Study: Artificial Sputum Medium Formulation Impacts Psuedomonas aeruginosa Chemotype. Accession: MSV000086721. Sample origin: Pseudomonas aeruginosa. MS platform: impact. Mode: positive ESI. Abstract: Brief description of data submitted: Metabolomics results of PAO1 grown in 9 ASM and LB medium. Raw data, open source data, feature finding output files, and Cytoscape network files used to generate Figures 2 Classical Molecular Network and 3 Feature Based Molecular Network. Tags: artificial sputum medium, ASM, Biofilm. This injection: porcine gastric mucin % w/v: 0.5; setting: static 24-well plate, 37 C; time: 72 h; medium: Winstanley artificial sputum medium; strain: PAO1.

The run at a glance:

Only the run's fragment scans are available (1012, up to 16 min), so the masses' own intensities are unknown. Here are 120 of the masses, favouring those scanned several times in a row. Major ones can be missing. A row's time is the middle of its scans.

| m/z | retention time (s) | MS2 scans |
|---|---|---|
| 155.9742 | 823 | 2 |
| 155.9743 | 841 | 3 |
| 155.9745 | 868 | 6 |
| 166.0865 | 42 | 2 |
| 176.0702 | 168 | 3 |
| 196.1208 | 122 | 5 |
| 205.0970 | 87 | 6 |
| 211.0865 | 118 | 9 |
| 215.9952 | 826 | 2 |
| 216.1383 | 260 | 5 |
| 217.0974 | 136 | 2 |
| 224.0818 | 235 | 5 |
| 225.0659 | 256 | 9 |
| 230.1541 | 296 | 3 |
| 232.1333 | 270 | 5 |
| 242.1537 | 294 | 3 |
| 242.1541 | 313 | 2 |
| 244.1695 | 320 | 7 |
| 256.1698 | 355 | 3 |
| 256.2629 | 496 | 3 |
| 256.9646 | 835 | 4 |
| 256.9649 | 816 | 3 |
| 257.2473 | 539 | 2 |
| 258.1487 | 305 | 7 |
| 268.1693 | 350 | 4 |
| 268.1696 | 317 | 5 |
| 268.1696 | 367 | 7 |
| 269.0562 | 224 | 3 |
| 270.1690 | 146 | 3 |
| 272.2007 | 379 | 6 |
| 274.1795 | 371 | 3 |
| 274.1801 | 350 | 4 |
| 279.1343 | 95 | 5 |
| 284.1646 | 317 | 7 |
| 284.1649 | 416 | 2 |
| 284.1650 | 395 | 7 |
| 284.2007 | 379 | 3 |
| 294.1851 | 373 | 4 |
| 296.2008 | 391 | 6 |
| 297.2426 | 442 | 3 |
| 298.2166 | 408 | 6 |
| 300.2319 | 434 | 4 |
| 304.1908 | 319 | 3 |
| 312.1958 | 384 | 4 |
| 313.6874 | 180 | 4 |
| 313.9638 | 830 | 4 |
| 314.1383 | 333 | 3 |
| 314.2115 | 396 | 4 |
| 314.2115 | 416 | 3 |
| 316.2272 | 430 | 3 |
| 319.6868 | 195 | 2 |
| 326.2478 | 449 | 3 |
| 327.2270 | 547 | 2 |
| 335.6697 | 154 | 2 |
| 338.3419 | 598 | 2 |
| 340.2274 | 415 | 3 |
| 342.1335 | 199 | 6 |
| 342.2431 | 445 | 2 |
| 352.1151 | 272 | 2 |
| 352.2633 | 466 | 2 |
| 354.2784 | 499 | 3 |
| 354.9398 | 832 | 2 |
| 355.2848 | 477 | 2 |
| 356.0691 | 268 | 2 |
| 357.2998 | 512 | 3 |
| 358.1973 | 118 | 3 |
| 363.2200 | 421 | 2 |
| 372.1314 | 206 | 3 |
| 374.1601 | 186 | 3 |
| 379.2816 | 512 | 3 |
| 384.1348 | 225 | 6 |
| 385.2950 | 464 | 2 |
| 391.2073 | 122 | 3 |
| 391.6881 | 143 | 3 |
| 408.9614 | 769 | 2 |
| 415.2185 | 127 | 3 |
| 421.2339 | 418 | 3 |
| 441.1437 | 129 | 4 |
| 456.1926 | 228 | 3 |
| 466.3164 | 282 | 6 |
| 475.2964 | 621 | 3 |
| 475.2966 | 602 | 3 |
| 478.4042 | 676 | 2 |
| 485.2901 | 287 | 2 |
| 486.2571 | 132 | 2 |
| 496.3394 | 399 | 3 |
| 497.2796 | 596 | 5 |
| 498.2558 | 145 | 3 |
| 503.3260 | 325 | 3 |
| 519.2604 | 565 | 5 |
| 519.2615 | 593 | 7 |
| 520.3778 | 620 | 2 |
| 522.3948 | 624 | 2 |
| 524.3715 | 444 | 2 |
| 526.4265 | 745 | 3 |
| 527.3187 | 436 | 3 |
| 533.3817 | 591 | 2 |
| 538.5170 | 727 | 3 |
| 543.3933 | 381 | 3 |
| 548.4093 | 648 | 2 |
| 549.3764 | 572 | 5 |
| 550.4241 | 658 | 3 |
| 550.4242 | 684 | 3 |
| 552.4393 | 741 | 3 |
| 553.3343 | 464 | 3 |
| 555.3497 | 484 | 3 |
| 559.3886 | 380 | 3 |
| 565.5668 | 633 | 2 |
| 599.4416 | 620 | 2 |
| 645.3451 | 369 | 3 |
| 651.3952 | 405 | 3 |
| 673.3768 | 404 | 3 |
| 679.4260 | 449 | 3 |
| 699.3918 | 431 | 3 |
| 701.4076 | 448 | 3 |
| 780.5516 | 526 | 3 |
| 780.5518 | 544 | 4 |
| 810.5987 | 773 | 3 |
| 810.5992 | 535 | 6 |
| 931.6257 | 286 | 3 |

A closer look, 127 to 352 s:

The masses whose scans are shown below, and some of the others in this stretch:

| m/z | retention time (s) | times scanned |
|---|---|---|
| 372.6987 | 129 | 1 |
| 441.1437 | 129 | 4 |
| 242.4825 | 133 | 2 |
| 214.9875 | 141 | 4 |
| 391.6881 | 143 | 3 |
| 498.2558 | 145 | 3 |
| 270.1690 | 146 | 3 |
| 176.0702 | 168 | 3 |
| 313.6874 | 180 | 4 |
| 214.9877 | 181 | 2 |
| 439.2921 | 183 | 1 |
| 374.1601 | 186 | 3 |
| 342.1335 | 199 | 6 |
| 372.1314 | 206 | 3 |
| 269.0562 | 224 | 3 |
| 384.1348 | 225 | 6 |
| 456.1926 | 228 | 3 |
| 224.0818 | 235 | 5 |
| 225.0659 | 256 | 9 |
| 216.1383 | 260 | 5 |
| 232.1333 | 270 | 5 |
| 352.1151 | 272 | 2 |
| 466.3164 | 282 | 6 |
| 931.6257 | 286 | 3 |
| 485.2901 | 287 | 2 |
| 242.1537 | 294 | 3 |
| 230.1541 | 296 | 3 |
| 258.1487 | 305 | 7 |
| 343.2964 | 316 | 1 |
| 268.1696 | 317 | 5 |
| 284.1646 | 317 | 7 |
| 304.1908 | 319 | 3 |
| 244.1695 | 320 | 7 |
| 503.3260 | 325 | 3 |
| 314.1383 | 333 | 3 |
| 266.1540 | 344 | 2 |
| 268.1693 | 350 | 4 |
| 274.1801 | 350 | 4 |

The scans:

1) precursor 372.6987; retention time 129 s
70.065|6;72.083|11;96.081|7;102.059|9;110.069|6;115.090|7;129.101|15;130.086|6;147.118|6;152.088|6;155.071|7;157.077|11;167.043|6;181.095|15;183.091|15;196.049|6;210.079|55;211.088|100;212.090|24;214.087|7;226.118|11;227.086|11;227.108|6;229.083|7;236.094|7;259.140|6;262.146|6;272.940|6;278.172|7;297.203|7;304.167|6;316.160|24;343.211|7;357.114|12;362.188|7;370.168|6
Fragments with one fitting formula: 130.086 C6H12NO2+, 96.081 C6H10N+, 70.065 C4H8N+. No confident formula. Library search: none.

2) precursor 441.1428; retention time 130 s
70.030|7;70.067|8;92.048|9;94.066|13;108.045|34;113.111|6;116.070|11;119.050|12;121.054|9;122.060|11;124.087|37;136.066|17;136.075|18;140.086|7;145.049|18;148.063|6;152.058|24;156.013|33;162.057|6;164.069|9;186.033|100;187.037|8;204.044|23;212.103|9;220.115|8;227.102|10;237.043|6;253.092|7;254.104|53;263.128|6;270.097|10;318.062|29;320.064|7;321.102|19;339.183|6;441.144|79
[M+H]+ of C18H24N4O7S, probably Cc1cc(C)nc(NS(=O)(=O)c2ccc(NC3OC(CO)C(O)C(O)C3O)cc2)n1. Likely class: Benzene and substituted derivatives.
Possible structures for C18H24N4O7S [M+H]+ (probability): Cc1cc(C)nc(NS(=O)(=O)c2ccc(NC3OC(CO)C(O)C(O)C3O)cc2)n1, p=72%; other, p=28%
Annotated peaks: 94.066 C6H8N+; 108.045 C6H6NO+; 116.070 C5H10NO2+; 119.050 C8H7O+; 122.060 C7H8NO+; 124.087 C6H10N3+ (*Nc1nc(C)cc(C)n1); 136.075 C6H8N4+•; 145.049 C6H9O4+; 152.058 C7H8N2O2+•; 212.103 C9H14N3O3+; 220.115 C13H18NS+; 227.102 C10H15N2O4+; 237.043 C8H13O6S+; 253.092 C10H13N4O4+; 270.097 C12H16NO6+; 318.062 C10H14N4O6S+•; 321.102 C14H17N4O3S+; 441.144 precursor

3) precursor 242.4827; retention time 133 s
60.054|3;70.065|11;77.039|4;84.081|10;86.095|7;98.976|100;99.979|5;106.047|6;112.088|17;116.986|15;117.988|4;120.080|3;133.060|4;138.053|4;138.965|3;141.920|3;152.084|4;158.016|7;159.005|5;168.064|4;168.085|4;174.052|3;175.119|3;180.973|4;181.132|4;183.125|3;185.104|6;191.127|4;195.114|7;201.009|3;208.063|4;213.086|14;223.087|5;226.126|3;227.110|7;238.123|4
No confident formula. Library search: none.

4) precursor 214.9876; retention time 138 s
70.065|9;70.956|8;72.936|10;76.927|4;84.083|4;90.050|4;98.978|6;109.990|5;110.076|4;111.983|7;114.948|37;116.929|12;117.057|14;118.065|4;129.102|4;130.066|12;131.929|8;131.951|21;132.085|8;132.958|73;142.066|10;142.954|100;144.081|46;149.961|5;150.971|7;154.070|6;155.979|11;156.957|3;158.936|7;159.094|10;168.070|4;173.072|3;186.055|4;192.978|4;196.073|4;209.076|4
Likely inorganic or metal-containing ion.

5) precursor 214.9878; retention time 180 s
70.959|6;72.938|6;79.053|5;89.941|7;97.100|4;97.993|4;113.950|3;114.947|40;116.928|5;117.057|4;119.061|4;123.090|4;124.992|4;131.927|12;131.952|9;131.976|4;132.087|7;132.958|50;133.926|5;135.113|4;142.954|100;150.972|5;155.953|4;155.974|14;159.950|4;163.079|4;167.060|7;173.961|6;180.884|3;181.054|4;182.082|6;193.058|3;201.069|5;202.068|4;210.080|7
Likely inorganic or metal-containing ion.

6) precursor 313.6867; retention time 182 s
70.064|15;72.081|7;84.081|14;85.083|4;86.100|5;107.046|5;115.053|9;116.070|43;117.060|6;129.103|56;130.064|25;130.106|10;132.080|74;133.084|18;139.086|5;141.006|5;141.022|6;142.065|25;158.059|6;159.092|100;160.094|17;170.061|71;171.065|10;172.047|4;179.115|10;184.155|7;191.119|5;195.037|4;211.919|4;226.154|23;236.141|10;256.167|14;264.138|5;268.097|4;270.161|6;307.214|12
Fragments with one fitting formula: 84.081 C5H10N+. No confident formula. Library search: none.

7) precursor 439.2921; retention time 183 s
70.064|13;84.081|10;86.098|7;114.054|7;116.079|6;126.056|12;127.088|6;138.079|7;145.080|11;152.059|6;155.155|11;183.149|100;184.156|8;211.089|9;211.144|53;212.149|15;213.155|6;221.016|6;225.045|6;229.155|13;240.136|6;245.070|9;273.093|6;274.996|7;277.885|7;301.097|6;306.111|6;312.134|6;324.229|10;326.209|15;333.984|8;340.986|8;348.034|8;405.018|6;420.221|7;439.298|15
Ion formula probably C22H39N4O5+. A better scan would help confirm this.
Annotated peaks: 84.081 C5H10N+; 126.056 C6H8NO2+; 155.155 C9H19N2+; 183.149 C10H19N2O+; 211.144 C11H19N2O2+; 229.155 C11H21N2O3+

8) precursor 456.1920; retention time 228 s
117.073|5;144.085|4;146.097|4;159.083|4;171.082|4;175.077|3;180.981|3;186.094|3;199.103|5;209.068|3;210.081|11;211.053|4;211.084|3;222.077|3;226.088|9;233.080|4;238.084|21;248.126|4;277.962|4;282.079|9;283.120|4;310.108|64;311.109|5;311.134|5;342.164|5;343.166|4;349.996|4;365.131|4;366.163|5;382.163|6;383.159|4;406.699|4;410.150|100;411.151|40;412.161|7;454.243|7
Ion formula probably C24H27FN3O5+.
Annotated peaks: 226.088 C11H13FNO3+; 238.084 C12H14O5+•; 382.163 C22H24NO5+ loss of C2H3FN2; 410.150 C22H21FN3O4+ loss of C2H6O

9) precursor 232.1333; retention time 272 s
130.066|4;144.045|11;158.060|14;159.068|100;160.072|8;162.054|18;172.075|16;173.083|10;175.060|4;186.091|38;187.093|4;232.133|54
[M+H]+ of C14H17NO2; best candidate, uncertain: 1-hydroxy-2-pentylquinolin-4-one, CCCCCc1cc(=O)c2ccccc2n1O. Likely class: Quinolines and derivatives.
Possible structures for C14H17NO2 [M+H]+ (probability): 1-hydroxy-2-pentylquinolin-4-one, CCCCCc1cc(=O)c2ccccc2n1O, p=59%; other, p=41%
Annotated peaks: 144.045 C9H6NO+ loss of C5H12O; 158.060 C10H8NO+ loss of C4H10O; 159.068 C10H9NO+•; 162.054 C9H8NO2+ loss of C5H10; 172.075 C11H10NO+ loss of C3H8O; 186.091 C12H12NO+ loss of C2H6O; 232.133 precursor

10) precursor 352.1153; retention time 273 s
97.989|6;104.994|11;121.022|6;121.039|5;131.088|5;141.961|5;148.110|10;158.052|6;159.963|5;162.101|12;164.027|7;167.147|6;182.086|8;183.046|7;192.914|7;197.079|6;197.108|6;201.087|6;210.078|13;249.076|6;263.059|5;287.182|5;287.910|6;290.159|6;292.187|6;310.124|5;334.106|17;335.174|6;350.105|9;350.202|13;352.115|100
Ion formula C18H19NNaO5+; adduct and structure open. A better scan would help confirm this.

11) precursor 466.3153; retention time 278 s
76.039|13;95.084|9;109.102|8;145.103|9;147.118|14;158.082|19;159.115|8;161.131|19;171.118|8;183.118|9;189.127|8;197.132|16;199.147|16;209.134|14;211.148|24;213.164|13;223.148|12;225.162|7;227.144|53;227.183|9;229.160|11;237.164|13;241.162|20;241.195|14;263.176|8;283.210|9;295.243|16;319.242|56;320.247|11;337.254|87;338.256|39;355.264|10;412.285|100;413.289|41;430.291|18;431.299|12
Ion formula C26H44NO6+; adduct and structure open. A better scan would help confirm this.

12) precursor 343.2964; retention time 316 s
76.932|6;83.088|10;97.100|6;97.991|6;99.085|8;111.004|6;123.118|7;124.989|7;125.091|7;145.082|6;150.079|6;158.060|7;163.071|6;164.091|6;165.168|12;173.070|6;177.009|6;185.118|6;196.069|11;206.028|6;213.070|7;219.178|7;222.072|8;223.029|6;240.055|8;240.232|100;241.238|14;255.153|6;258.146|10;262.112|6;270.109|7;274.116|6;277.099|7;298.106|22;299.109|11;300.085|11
Ion formula C19H39N2O3+; adduct and structure open. A better scan would help confirm this.

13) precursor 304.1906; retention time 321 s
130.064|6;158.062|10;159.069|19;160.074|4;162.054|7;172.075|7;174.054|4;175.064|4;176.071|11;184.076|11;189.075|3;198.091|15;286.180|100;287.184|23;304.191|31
Ion formula probably C18H26NO3+. A better scan would help confirm this.
Annotated peaks: 162.054 C9H8NO2+; 172.075 C11H10NO+; 176.071 C10H10NO2+; 286.180 C18H24NO2+ loss of H2O; 304.191 precursor

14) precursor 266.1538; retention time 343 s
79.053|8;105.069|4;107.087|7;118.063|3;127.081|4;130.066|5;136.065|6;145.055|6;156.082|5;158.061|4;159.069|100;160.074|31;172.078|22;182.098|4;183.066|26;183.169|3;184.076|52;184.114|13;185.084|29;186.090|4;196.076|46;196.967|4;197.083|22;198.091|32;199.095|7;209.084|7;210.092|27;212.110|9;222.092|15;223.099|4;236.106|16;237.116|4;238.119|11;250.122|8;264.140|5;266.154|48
Mass differences fit C4H8 to 210.092, C5H8 to 198.091. No confident formula. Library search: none.

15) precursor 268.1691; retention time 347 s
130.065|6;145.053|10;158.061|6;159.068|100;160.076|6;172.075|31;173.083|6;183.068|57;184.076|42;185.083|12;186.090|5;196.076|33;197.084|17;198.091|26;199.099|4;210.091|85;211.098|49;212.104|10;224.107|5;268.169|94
Tentative formulas, best first: C18H22NO+, score 0.90. If right, neutral C18H21NO, [M+H]+. Under C18H22NO+: assigned ions: 224.107 C15H14NO+, 210.091 C14H12NO+, 198.091 C13H12NO+, 196.076 C13H10NO+, 186.090 C12H12NO+, 184.076 C12H10NO+, 172.075 C11H10NO+, 160.076 C10H10NO+, 130.065 C9H8N+. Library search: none.

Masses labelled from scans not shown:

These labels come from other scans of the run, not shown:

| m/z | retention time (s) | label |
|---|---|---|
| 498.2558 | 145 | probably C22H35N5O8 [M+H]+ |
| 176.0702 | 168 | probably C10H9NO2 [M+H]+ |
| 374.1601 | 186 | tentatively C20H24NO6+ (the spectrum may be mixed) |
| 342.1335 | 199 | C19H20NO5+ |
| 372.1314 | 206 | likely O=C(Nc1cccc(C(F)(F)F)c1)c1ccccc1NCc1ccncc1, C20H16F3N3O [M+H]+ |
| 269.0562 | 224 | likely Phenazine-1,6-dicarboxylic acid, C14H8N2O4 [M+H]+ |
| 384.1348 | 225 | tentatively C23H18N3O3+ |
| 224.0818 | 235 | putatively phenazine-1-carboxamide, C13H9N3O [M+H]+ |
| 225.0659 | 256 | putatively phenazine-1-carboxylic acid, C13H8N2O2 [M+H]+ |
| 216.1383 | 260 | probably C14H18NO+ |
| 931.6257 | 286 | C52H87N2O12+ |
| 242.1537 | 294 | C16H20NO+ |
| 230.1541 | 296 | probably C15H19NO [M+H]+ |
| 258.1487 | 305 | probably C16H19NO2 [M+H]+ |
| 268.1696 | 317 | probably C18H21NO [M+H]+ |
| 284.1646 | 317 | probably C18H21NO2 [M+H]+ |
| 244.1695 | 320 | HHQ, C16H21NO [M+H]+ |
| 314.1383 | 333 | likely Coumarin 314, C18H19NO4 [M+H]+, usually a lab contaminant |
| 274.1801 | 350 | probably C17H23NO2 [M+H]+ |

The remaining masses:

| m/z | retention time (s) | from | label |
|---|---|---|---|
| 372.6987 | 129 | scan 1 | unassigned |
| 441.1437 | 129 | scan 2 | likely Cc1cc(C)nc(NS(=O)(=O)c2ccc(NC3OC(CO)C(O)C(O)C3O)cc2)n1, C18H24N4O7S [M+H]+ |
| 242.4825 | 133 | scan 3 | unassigned |
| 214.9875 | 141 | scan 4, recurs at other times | probably an inorganic or metal-containing ion (perhaps background, or a peak's tail) |
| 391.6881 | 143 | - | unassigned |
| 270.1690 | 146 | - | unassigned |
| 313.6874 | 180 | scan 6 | unassigned |
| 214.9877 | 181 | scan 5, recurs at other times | probably an inorganic or metal-containing ion (perhaps background, or a peak's tail) |
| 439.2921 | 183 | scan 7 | tentatively C22H39N4O5+ |
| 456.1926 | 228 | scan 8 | tentatively C24H27FN3O5+ |
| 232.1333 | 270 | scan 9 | tentatively 1-hydroxy-2-pentylquinolin-4-one, C14H17NO2 [M+H]+ |
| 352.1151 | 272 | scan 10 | probably C18H19NNaO5+ |
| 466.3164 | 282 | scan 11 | probably C26H44NO6+ |
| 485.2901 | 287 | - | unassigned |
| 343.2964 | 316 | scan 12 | probably C19H39N2O3+ |
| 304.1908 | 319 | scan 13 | tentatively C18H26NO3+ |
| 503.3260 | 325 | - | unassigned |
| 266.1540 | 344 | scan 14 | unassigned |
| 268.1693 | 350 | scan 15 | unassigned |